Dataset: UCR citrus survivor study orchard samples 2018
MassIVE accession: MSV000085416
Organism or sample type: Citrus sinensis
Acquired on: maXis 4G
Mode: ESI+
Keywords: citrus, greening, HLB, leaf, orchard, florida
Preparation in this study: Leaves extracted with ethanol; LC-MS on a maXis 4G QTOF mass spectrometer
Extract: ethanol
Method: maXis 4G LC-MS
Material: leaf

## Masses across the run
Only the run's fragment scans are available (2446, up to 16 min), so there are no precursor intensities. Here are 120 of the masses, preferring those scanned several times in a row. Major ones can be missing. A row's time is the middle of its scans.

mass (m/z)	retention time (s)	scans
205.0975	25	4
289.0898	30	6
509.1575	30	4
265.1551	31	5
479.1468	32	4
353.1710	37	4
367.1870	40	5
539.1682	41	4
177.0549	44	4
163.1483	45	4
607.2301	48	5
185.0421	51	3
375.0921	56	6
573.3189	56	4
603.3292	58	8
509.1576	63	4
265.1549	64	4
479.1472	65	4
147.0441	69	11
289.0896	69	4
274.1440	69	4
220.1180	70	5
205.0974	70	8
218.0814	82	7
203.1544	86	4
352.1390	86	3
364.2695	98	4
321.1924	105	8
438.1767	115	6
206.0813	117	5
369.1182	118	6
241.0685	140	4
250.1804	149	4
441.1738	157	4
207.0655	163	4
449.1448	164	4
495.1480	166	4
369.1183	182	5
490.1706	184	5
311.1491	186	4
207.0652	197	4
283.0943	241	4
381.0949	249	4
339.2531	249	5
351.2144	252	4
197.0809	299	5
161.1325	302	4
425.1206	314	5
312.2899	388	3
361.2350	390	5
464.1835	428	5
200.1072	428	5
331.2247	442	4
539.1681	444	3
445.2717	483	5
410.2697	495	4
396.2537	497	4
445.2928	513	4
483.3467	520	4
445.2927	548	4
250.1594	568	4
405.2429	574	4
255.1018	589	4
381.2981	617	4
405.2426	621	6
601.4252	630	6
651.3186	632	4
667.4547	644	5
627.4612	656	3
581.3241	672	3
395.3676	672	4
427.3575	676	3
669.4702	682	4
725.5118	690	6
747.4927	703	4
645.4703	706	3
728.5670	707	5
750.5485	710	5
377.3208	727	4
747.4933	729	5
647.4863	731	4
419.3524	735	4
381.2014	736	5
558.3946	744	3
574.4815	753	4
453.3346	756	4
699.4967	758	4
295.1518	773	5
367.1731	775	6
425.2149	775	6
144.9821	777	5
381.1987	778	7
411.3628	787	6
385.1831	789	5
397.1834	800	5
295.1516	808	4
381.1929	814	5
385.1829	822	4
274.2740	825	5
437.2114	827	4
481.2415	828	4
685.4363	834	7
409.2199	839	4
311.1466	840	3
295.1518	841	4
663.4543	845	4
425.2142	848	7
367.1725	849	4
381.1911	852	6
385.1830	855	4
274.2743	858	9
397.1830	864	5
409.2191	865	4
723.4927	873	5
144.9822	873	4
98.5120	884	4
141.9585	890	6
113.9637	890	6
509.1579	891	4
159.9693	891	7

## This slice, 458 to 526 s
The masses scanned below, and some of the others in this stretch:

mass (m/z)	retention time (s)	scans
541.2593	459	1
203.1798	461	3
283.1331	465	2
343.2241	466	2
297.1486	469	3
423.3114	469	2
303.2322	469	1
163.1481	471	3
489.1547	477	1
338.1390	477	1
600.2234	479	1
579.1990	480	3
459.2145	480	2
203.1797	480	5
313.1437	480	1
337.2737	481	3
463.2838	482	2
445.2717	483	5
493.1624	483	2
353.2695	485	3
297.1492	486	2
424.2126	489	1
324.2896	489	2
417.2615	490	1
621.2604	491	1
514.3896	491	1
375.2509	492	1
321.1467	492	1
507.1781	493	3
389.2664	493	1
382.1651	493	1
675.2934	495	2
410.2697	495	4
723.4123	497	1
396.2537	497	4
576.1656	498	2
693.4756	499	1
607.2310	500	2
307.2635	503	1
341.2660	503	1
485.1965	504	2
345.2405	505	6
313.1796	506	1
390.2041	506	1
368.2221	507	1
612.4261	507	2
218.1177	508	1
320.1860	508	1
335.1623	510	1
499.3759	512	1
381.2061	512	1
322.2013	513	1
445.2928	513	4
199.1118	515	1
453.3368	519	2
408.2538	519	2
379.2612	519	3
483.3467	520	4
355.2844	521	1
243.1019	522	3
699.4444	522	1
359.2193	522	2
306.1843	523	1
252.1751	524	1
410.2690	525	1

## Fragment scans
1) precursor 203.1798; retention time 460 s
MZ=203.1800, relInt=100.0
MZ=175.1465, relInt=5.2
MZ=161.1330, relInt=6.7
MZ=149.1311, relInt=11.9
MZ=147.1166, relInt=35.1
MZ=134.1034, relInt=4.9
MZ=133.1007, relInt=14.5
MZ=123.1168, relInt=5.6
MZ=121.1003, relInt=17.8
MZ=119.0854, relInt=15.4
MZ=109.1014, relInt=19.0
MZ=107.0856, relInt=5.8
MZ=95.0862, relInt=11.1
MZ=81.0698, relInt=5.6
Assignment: The ion is C15H23+.
Assigned peaks:
  m/z 81.0698 C6H9+
  m/z 95.0862 C7H11+
  m/z 107.0856 C8H11+
  m/z 109.1014 C8H13+
  m/z 119.0854 C9H11+
  m/z 121.1003 C9H13+
  m/z 123.1168 C9H15+
  m/z 133.1007 C10H13+
  m/z 147.1166 C11H15+
  m/z 161.1330 C12H17+
  m/z 203.1800 C15H23+ precursor

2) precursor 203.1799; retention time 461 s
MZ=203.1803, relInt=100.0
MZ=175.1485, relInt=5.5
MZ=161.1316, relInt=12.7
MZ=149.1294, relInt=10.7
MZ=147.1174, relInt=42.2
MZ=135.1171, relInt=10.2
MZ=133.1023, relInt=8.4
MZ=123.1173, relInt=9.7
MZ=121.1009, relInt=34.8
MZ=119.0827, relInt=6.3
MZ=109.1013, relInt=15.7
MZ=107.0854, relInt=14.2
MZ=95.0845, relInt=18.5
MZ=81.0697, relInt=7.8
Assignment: The ion is C15H23+.
Assigned peaks:
  m/z 81.0697 C6H9+
  m/z 107.0854 C8H11+
  m/z 109.1013 C8H13+
  m/z 121.1009 C9H13+
  m/z 123.1173 C9H15+
  m/z 135.1171 C10H15+
  m/z 147.1174 C11H15+
  m/z 161.1316 C12H17+
  m/z 175.1485 C13H19+
  m/z 203.1803 C15H23+ precursor

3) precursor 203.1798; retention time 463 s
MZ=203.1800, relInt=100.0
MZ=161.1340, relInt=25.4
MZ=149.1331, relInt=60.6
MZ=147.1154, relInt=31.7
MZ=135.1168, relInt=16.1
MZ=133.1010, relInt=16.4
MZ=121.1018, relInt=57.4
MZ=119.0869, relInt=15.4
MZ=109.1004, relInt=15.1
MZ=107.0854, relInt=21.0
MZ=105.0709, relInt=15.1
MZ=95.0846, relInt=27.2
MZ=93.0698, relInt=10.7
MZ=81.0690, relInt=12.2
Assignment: The ion is C15H23+.
Assigned peaks:
  m/z 81.0690 C6H9+
  m/z 93.0698 C7H9+
  m/z 95.0846 C7H11+
  m/z 105.0709 C8H9+
  m/z 107.0854 C8H11+
  m/z 109.1004 C8H13+
  m/z 121.1018 C9H13+
  m/z 133.1010 C10H13+
  m/z 135.1168 C10H15+
  m/z 149.1331 C11H17+
  m/z 203.1800 C15H23+ precursor

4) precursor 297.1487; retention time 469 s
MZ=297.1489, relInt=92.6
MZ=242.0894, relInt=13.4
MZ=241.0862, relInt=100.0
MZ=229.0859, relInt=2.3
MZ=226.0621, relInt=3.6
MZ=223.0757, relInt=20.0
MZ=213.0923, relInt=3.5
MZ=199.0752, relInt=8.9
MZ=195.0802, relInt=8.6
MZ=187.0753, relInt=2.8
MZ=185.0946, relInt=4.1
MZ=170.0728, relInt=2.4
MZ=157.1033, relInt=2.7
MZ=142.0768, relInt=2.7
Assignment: The ion is C19H21O3+.
Assigned peaks:
  m/z 195.0802 C14H11O+
  m/z 199.0752 C13H11O2+
  m/z 223.0757 C15H11O2+
  m/z 241.0862 C15H13O3+
  m/z 297.1489 C19H21O3+ precursor
Chance of each structure for C19H20O3 [M+H]+:
  34% CC(C)=CCc1c2c(cc3ccc(=O)oc13)C=CC(C)(C)O2
  10% CC(C)=CCc1cc2cc3c(cc2oc1=O)OC(C)(C)C=C3
  56% something else

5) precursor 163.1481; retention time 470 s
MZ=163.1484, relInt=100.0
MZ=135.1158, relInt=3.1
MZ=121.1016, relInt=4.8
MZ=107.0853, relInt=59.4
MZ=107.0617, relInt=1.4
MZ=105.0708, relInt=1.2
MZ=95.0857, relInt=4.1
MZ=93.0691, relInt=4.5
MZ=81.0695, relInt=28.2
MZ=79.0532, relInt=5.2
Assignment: The ion is C12H19+.
Assigned peaks:
  m/z 81.0695 C6H9+
  m/z 93.0691 C7H9+
  m/z 95.0857 C7H11+
  m/z 107.0853 C8H11+
  m/z 121.1016 C9H13+
  m/z 163.1484 C12H19+ precursor

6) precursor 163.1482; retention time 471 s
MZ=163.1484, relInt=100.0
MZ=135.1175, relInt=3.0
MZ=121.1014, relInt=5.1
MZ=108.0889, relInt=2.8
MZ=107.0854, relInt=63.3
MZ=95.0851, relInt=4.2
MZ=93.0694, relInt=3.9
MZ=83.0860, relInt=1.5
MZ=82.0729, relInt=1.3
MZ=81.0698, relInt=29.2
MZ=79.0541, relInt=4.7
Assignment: The ion is C12H19+.
Assigned peaks:
  m/z 79.0541 C6H7+
  m/z 81.0698 C6H9+
  m/z 93.0694 C7H9+
  m/z 95.0851 C7H11+
  m/z 107.0854 C8H11+
  m/z 121.1014 C9H13+
  m/z 135.1175 C10H15+
  m/z 163.1484 C12H19+ precursor

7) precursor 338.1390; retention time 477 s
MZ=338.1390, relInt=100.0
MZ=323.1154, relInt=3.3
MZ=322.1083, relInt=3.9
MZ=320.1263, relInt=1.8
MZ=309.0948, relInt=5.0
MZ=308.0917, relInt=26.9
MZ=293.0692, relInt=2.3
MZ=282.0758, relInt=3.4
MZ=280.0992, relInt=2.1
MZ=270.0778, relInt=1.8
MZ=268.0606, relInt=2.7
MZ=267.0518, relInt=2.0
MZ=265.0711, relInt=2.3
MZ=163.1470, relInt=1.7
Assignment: The ion is C20H20NO4+.
Assigned peaks:
  m/z 268.0606 C15H10NO4+
  m/z 282.0758 C16H12NO4+
  m/z 308.0917 C18H14NO4+
  m/z 322.1083 C19H16NO4+
  m/z 323.1154 C19H17NO4+•
  m/z 338.1390 C20H20NO4+ precursor

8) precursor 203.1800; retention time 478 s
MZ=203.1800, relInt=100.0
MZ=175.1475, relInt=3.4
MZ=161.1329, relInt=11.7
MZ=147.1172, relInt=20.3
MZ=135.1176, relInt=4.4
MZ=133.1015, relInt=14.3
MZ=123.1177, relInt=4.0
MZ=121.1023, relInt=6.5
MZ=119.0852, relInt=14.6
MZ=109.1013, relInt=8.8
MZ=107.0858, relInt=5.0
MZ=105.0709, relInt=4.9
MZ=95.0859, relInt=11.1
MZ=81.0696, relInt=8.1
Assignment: The ion is C15H23+.
Assigned peaks:
  m/z 81.0696 C6H9+
  m/z 95.0859 C7H11+
  m/z 105.0709 C8H9+
  m/z 107.0858 C8H11+
  m/z 109.1013 C8H13+
  m/z 119.0852 C9H11+
  m/z 123.1177 C9H15+
  m/z 133.1015 C10H13+
  m/z 135.1176 C10H15+
  m/z 147.1172 C11H15+
  m/z 161.1329 C12H17+
  m/z 175.1475 C13H19+
  m/z 203.1800 C15H23+ precursor

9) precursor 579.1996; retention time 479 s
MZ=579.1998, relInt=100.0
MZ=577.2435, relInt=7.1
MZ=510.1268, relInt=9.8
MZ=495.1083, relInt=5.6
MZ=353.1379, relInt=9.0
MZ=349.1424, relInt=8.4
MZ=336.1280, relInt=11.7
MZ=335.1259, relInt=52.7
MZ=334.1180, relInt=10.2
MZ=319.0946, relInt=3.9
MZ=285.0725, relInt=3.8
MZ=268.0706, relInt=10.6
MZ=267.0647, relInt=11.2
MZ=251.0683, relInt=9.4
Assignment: Likely formula C33H32O8 ([M+Na]+, ion C33H32NaO8+).
Assigned peaks:
  m/z 251.0683 C14H12NaO3+
  m/z 267.0647 C16H11O4+
  m/z 268.0706 C14H13NaO4+•
  m/z 319.0946 C18H16NaO4+
  m/z 334.1180 C19H19NaO4+•
  m/z 335.1259 C19H20NaO4+
  m/z 349.1424 C20H22NaO4+
  m/z 353.1379 C21H21O5+
  m/z 579.1998 C33H32NaO8+ precursor
Chance of each structure for C33H32O8 [M+Na]+:
  9% C=CC(C)(C)c1c2c(c(OC3c4c(ccc5ccc(=O)oc45)OC(C)(C)C3O)c3ccc(=O)oc13)C=CC(C)(C)O2
  3% C=CC(C)(C)c1c2c(cc3ccc(=O)oc13)C(OC1c3c(ccc4ccc(=O)oc34)OC(C)(C)C1O)=CC(C)(C)O2
  88% something else

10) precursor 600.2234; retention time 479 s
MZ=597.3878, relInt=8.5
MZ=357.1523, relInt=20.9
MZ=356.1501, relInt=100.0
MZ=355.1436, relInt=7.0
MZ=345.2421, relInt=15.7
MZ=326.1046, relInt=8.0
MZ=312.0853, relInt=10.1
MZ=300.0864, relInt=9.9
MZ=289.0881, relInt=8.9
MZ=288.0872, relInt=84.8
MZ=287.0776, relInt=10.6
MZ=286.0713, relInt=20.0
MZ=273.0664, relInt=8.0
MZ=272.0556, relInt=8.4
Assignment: Likely formula C34H33NO9 ([M+H]+, ion C34H34NO9+).
Assigned peaks:
  m/z 272.0556 C14H10NO5+
  m/z 286.0713 C15H12NO5+
  m/z 288.0872 C15H14NO5+
  m/z 300.0864 C16H14NO5+
  m/z 312.0853 C14H16O8+•
  m/z 356.1501 C20H22NO5+

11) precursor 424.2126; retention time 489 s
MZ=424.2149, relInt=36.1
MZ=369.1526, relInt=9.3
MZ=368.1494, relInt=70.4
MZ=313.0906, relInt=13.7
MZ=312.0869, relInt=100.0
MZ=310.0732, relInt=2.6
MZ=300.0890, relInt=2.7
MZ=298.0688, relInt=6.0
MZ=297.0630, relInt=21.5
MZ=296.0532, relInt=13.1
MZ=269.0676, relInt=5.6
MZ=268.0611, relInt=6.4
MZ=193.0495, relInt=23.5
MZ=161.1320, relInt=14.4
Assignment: Likely formula C25H29NO5 ([M+H]+, ion C25H30NO5+).
Assigned peaks:
  m/z 161.1320 C12H17+
  m/z 193.0495 C10H9O4+
  m/z 268.0611 C15H10NO4+
  m/z 297.0630 C16H11NO5+•
  m/z 312.0869 C17H14NO5+
  m/z 368.1494 C21H22NO5+
  m/z 424.2149 C25H30NO5+ precursor
Chance of each structure for C25H29NO5 [M+H]+:
  13% COc1c(O)c(CC=C(C)C)c(O)c2c(=O)c3c(CC=C(C)C)ccc(O)c3n(C)c12
  87% something else

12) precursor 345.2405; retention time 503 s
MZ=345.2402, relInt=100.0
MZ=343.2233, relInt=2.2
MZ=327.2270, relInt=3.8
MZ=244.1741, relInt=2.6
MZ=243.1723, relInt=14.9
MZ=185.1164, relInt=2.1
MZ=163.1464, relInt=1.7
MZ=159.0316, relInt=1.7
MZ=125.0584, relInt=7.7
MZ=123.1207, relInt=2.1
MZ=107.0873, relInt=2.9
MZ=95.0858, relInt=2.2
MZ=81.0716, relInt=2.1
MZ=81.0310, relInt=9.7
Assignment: Tentative composition C20H34NaO3+.
Assigned peaks:
  m/z 81.0310 C3H6NaO+
  m/z 95.0858 C7H11+
  m/z 125.0584 C5H10NaO2+
  m/z 185.1164 C10H17O3+
  m/z 243.1723 C15H24NaO+
  m/z 345.2402 C20H34NaO3+ precursor

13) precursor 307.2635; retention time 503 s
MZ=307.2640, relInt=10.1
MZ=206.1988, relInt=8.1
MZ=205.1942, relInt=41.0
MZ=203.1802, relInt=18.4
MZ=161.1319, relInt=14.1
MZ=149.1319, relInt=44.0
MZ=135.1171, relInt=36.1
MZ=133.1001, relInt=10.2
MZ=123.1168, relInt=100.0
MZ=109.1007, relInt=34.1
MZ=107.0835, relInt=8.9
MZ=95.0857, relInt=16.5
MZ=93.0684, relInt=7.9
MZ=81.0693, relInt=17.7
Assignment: The ion is C20H35O2+.
Assigned peaks:
  m/z 81.0693 C6H9+
  m/z 95.0857 C7H11+
  m/z 109.1007 C8H13+
  m/z 123.1168 C9H15+
  m/z 135.1171 C10H15+
  m/z 149.1319 C11H17+
  m/z 161.1319 C12H17+
  m/z 203.1802 C15H23+
  m/z 307.2640 C20H35O2+ precursor

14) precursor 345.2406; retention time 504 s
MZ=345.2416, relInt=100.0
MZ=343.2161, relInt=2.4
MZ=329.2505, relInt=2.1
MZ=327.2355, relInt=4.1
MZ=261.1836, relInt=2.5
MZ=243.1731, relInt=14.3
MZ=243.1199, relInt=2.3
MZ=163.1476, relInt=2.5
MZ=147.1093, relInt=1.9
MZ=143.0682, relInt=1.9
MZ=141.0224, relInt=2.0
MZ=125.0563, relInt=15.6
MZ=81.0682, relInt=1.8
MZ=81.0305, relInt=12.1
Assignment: Tentative composition C20H34NaO3+.

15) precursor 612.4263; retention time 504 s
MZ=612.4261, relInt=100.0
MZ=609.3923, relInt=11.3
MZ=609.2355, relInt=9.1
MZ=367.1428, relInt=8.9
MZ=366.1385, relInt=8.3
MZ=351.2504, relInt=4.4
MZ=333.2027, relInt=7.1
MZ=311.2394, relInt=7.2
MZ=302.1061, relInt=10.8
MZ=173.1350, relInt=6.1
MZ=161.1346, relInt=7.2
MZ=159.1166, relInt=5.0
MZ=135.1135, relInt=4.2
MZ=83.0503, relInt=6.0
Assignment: Tentative composition C37H58NO6+. A better scan would help confirm this.

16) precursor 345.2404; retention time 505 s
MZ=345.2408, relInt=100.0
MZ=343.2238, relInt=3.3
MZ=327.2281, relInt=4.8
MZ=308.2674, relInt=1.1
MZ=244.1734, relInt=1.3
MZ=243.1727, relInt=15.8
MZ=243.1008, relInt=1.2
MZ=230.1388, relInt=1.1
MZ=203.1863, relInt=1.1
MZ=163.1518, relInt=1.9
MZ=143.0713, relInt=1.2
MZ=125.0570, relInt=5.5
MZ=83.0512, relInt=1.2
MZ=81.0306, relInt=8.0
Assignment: Tentative composition C20H34NaO3+.
Assigned peaks:
  m/z 81.0306 C3H6NaO+
  m/z 125.0570 C5H10NaO2+
  m/z 143.0713 C7H11O3+
  m/z 243.1727 C15H24NaO+
  m/z 345.2408 C20H34NaO3+ precursor
Chance of each structure for C20H34O3 [M+Na]+:
  7% C=CC(C)(O)CCC=C(C)CC(C=C(C)C)OC(=O)C(C)CC
  4% CC(C)=CCCC1(C)OC1CCC(C)=CCOC(=O)CC(C)C (in silico)
  89% something else

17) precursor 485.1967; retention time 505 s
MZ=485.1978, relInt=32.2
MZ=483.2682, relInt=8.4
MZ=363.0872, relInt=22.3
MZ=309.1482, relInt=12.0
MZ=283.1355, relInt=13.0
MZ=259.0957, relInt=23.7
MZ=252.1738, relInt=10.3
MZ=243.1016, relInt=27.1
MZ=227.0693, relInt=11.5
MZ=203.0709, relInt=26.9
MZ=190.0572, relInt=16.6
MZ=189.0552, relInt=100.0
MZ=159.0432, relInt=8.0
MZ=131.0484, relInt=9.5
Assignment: Tentative composition C30H29O6+. A better scan would help confirm this.
Assigned peaks:
  m/z 131.0484 C9H7O+
  m/z 189.0552 C11H9O3+
  m/z 203.0709 C12H11O3+
  m/z 243.1016 C15H15O3+
  m/z 259.0957 C15H15O4+
  m/z 309.1482 C20H21O3+
  m/z 363.0872 C21H15O6+
  m/z 485.1978 C30H29O6+ precursor
Chance of each structure for C30H28O6 [M+H]+:
  6% C=C(C)C1C(c2cc3ccc(=O)oc3cc2OC)C=C(C)CC1c1cc2ccc(=O)oc2cc1OC
  4% C=C(C)C1C(c2c(OC)ccc3ccc(=O)oc23)C=C(C)CC1c1c(OC)ccc2ccc(=O)oc12
  3% COc1ccc2ccc(=O)oc2c1C=CC1(C)CCC(C)=CC1c1c(OC)ccc2ccc(=O)oc12
  87% something else

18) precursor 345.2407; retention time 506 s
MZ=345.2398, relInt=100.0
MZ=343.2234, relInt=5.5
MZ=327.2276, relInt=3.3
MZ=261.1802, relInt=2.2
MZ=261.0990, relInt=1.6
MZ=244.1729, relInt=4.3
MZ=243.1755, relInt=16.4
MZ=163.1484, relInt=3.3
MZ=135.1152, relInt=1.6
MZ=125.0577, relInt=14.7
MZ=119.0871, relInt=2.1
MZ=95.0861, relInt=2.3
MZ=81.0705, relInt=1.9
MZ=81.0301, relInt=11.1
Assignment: Likely formula C20H34O3 ([M+Na]+, ion C20H34NaO3+).
Assigned peaks:
  m/z 81.0705 C6H9+
  m/z 95.0861 C7H11+
  m/z 125.0577 C5H10NaO2+
  m/z 163.1484 C12H19+
  m/z 243.1755 C17H23O+
  m/z 345.2398 C20H34NaO3+ precursor
Chance of each structure for C20H34O3 [M+Na]+:
  11% CC(C)CC(=O)OC1CC2(C)OC(C)(C)C1CC1C(C)CCC12
  5% CC1=CCC2(C)CCC(O)(C(C)C)C2C(OC(=O)CC(C)C)C1
  4% CCC(C)C(=O)OC(C)(C)C12CC3CC(C1)C(C(C)(C)O)(C3)C2
  80% something else

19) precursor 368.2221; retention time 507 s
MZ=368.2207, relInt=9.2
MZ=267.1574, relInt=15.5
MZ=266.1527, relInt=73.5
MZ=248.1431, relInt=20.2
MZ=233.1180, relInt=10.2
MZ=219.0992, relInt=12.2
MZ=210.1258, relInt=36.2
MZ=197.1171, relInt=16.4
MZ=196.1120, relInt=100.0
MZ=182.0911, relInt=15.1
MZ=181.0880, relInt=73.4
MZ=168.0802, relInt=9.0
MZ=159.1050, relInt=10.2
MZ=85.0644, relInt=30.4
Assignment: The ion is C23H30NO3+.
Assigned peaks:
  m/z 85.0644 C5H9O+
  m/z 159.1050 C11H13N+•
  m/z 168.0802 C12H10N+
  m/z 181.0880 C13H11N+•
  m/z 196.1120 C14H14N+
  m/z 210.1258 C12H18O3+•
  m/z 233.1180 C14H17O3+
  m/z 248.1431 C18H18N+
  m/z 368.2207 C23H30NO3+ precursor

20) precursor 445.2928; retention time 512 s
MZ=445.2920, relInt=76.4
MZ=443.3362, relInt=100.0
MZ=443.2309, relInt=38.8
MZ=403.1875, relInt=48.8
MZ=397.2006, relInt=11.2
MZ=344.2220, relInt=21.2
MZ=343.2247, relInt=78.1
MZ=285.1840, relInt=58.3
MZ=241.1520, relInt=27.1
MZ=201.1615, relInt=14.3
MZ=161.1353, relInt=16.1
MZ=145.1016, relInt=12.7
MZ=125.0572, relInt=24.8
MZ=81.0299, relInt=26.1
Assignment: Likely formula C25H42O5 ([M+Na]+, ion C25H42NaO5+).

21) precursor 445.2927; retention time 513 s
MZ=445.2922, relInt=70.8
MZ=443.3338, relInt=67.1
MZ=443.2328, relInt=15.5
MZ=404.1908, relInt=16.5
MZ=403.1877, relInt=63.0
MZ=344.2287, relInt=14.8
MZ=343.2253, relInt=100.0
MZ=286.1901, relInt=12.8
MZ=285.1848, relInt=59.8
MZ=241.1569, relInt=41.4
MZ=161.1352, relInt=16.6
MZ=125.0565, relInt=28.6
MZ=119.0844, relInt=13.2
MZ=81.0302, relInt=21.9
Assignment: Tentative composition C25H42NaO5+. A better scan would help confirm this.

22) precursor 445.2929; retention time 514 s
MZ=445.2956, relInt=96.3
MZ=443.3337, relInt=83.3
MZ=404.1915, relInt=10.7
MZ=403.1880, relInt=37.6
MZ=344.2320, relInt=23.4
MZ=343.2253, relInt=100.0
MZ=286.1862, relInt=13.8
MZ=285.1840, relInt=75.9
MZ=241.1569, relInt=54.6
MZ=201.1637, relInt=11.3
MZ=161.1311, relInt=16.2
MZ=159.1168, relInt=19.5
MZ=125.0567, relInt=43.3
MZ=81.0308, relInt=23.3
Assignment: Fragments with one fitting formula: 159.1168 C12H15+. No formula scored well. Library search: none.

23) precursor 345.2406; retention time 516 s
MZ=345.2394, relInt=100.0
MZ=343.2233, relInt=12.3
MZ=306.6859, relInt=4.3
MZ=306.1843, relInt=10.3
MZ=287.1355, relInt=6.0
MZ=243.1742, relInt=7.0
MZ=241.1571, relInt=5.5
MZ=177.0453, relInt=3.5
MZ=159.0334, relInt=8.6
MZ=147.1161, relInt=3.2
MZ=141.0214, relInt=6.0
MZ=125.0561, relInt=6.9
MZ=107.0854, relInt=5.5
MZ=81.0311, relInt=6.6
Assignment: Tentative composition C20H34NaO3+.

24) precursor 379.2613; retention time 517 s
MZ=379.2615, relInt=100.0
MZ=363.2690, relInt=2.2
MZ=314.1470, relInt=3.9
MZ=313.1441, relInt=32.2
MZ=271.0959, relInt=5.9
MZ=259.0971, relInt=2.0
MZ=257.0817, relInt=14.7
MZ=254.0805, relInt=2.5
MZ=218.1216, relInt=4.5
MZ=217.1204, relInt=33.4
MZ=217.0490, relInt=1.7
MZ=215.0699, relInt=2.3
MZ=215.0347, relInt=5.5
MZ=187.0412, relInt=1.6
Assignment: The ion is C24H36NaO2+. This ion alone may not settle the call.

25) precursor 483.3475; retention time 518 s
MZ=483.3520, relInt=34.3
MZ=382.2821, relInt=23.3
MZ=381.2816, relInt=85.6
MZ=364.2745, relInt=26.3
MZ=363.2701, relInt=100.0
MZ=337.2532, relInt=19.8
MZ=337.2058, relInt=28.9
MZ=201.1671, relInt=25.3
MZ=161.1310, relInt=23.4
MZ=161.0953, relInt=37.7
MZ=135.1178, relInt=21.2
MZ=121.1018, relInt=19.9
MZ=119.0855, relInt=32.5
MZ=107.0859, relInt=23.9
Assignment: The ion is C31H47O4+. A better scan would help confirm this.

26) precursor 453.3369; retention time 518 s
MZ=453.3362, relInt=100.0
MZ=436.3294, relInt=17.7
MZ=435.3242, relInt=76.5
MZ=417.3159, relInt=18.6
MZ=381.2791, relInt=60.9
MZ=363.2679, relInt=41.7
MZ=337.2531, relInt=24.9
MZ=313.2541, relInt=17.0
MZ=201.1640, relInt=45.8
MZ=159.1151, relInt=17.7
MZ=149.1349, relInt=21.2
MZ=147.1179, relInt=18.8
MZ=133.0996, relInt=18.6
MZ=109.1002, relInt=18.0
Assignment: The ion is C30H45O3+.
Assigned peaks:
  m/z 147.1179 C11H15+
  m/z 201.1640 C15H21+
  m/z 337.2531 C24H33O+
  m/z 363.2679 C26H35O+
  m/z 381.2791 C26H37O2+
  m/z 417.3159 C30H41O+
  m/z 453.3362 C30H45O3+ precursor

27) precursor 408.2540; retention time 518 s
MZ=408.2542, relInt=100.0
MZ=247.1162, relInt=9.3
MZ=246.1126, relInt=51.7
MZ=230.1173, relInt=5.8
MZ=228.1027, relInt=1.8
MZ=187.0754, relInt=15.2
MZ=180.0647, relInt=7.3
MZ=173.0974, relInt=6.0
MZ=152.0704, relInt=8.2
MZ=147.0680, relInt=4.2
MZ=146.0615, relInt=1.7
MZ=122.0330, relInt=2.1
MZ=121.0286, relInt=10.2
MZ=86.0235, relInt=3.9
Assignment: Fragments with one fitting formula: 152.0704 C8H10NO2+, 86.0235 C3H4NO2+. No formula scored well. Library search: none.

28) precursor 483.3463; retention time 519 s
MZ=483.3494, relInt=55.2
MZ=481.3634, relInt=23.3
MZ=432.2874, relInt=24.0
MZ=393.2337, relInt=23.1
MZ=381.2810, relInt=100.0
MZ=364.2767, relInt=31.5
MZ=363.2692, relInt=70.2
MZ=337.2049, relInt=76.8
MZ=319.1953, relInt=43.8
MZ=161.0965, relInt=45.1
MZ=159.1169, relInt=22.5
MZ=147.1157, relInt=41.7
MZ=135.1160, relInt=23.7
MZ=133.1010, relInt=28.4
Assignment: The ion is C31H47O4+. A better scan would help confirm this.

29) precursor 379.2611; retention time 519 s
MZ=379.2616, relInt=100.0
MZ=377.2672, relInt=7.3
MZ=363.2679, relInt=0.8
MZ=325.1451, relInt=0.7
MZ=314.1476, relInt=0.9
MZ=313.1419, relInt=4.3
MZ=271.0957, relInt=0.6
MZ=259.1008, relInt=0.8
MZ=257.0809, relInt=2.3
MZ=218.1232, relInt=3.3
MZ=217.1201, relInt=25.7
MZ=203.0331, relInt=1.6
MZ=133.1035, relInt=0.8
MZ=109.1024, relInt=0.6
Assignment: The ion is C24H36NaO2+. This ion alone may not settle the call.
Assigned peaks:
  m/z 217.1201 C12H18NaO2+
  m/z 379.2616 C24H36NaO2+ precursor

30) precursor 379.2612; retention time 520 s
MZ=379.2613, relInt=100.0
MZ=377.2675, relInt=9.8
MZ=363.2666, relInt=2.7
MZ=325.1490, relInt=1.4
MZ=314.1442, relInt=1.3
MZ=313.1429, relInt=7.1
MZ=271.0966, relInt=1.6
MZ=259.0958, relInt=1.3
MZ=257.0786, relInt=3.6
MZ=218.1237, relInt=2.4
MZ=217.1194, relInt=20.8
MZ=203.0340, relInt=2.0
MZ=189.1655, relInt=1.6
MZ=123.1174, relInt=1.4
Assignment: The ion is C24H36NaO2+. This ion alone may not settle the call.

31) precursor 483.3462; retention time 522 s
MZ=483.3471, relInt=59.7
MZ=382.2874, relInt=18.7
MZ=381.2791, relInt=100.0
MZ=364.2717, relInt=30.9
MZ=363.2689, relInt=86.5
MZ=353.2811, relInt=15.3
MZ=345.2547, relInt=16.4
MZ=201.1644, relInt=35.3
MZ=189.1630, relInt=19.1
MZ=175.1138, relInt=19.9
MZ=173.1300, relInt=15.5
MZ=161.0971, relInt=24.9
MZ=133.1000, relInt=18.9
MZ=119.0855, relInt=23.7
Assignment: The ion is C31H47O4+.
Assigned peaks:
  m/z 119.0855 C9H11+
  m/z 161.0971 C11H13O+
  m/z 189.1630 C14H21+
  m/z 201.1644 C15H21+
  m/z 363.2689 C26H35O+
  m/z 381.2791 C26H37O2+
  m/z 382.2874 C26H38O2+•
  m/z 483.3471 C31H47O4+ precursor

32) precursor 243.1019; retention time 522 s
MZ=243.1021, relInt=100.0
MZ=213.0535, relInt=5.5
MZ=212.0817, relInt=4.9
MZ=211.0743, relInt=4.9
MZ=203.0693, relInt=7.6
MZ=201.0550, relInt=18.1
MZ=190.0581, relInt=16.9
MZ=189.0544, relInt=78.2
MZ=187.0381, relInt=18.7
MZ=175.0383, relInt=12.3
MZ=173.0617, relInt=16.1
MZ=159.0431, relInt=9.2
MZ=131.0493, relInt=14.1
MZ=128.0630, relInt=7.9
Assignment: The ion is C15H15O3+. A better scan would help confirm this.
Assigned peaks:
  m/z 128.0630 C10H8+•
  m/z 131.0493 C9H7O+
  m/z 175.0383 C10H7O3+
  m/z 187.0381 C11H7O3+
  m/z 189.0544 C11H9O3+
  m/z 201.0550 C12H9O3+
  m/z 243.1021 C15H15O3+ precursor
Chance of each structure for C15H16O4 [M+H-H2O]+:
  18% Auraptenol, C=C(C)C(O)Cc1c(OC)ccc2ccc(=O)oc12
  8% Micromarin F, COc1ccc2ccc(=O)oc2c1CC=C(C)CO
  3% Isomeranzin, COc1ccc2ccc(=O)oc2c1CC(=O)C(C)C
  71% something else

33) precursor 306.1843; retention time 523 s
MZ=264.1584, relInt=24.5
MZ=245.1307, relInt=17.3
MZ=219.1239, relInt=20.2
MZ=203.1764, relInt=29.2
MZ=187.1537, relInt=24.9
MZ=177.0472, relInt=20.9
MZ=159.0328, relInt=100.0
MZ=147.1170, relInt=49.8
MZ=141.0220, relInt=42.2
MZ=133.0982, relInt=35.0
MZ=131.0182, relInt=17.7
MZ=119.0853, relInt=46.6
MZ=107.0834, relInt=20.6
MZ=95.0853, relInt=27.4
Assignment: Fragments with one fitting formula: 147.1170 C11H15+, 119.0853 C9H11+, 95.0853 C7H11+. No formula scored well. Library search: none.

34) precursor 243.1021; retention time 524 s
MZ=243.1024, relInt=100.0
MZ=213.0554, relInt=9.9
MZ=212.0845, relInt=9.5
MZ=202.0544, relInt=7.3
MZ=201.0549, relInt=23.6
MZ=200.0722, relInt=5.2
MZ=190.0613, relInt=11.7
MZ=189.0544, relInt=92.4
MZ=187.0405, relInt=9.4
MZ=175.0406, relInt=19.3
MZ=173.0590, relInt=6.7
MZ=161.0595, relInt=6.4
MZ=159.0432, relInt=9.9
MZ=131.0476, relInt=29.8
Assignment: The ion is C15H15O3+. A better scan would help confirm this.
Assigned peaks:
  m/z 159.0432 C10H7O2+
  m/z 161.0595 C10H9O2+
  m/z 173.0590 C11H9O2+
  m/z 189.0544 C11H9O3+
  m/z 201.0549 C12H9O3+
  m/z 213.0554 C13H9O3+
  m/z 243.1024 C15H15O3+ precursor
Chance of each structure:
  19% Auraptenol, C=C(C)C(O)Cc1c(OC)ccc2ccc(=O)oc12 as [M+H-H2O]+
  4% Meranzin, COc1ccc2ccc(=O)oc2c1CC(O)C(C)(C)O as [M+H-2H2O]+
  77% something else

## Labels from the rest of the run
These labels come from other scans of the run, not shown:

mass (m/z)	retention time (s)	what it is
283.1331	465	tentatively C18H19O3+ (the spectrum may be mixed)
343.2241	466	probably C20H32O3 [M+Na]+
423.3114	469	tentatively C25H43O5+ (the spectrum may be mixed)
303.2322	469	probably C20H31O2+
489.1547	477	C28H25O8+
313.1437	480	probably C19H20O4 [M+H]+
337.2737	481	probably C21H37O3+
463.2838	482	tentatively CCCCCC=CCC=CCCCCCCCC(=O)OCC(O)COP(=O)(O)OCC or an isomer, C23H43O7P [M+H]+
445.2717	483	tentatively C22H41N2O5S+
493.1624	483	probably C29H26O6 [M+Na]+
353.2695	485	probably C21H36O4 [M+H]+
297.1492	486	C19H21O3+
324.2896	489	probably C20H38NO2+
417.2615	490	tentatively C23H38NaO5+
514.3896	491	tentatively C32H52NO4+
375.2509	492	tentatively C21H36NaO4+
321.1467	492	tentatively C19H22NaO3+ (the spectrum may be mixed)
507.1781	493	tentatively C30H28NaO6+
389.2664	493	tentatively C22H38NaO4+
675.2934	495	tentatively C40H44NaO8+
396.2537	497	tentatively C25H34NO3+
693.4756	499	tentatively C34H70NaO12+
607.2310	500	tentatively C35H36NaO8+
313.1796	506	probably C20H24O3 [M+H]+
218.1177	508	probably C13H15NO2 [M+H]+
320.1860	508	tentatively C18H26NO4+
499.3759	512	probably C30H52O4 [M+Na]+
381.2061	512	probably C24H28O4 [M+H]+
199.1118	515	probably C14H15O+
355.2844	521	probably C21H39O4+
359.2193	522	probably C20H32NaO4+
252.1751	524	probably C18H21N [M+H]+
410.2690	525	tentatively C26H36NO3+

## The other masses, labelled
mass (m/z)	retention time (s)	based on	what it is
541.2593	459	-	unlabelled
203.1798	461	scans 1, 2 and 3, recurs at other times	C15H23+ (perhaps background, or a peak's tail)
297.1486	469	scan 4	C19H21O3+
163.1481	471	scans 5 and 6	C12H19+
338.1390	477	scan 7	C20H20NO4+
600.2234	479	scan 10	probably C34H33NO9 [M+H]+
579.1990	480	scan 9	probably C33H32O8 [M+Na]+
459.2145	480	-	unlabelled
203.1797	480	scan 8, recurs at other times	C15H23+ (perhaps background, or a peak's tail)
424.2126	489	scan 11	probably C25H29NO5 [M+H]+
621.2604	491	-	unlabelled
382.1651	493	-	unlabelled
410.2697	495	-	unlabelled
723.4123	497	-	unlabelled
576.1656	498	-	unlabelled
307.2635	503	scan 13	C20H35O2+
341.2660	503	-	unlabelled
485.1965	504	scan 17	tentatively C30H29O6+
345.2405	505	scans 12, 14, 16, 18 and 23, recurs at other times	probably C20H34O3 [M+Na]+ (perhaps background, or a peak's tail)
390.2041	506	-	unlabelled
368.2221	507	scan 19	C23H30NO3+
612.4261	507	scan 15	tentatively C37H58NO6+
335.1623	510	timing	probably [M+Na]+ of the molecule that gives 313.1796 (C20H24O3)
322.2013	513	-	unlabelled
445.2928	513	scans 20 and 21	probably C25H42O5 [M+Na]+
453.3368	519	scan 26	C30H45O3+
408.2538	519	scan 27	unlabelled
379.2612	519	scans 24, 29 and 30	probably C24H36NaO2+
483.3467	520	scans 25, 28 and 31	probably C31H47O4+
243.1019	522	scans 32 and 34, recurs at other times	probably C15H15O3+ (perhaps background, or a peak's tail)
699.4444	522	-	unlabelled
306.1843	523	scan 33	unlabelled

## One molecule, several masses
- At 506 s, 2 masses probably come from one molecule, C20H24O3: 313.1796 [M+H]+ and 335.1623 [M+Na]+.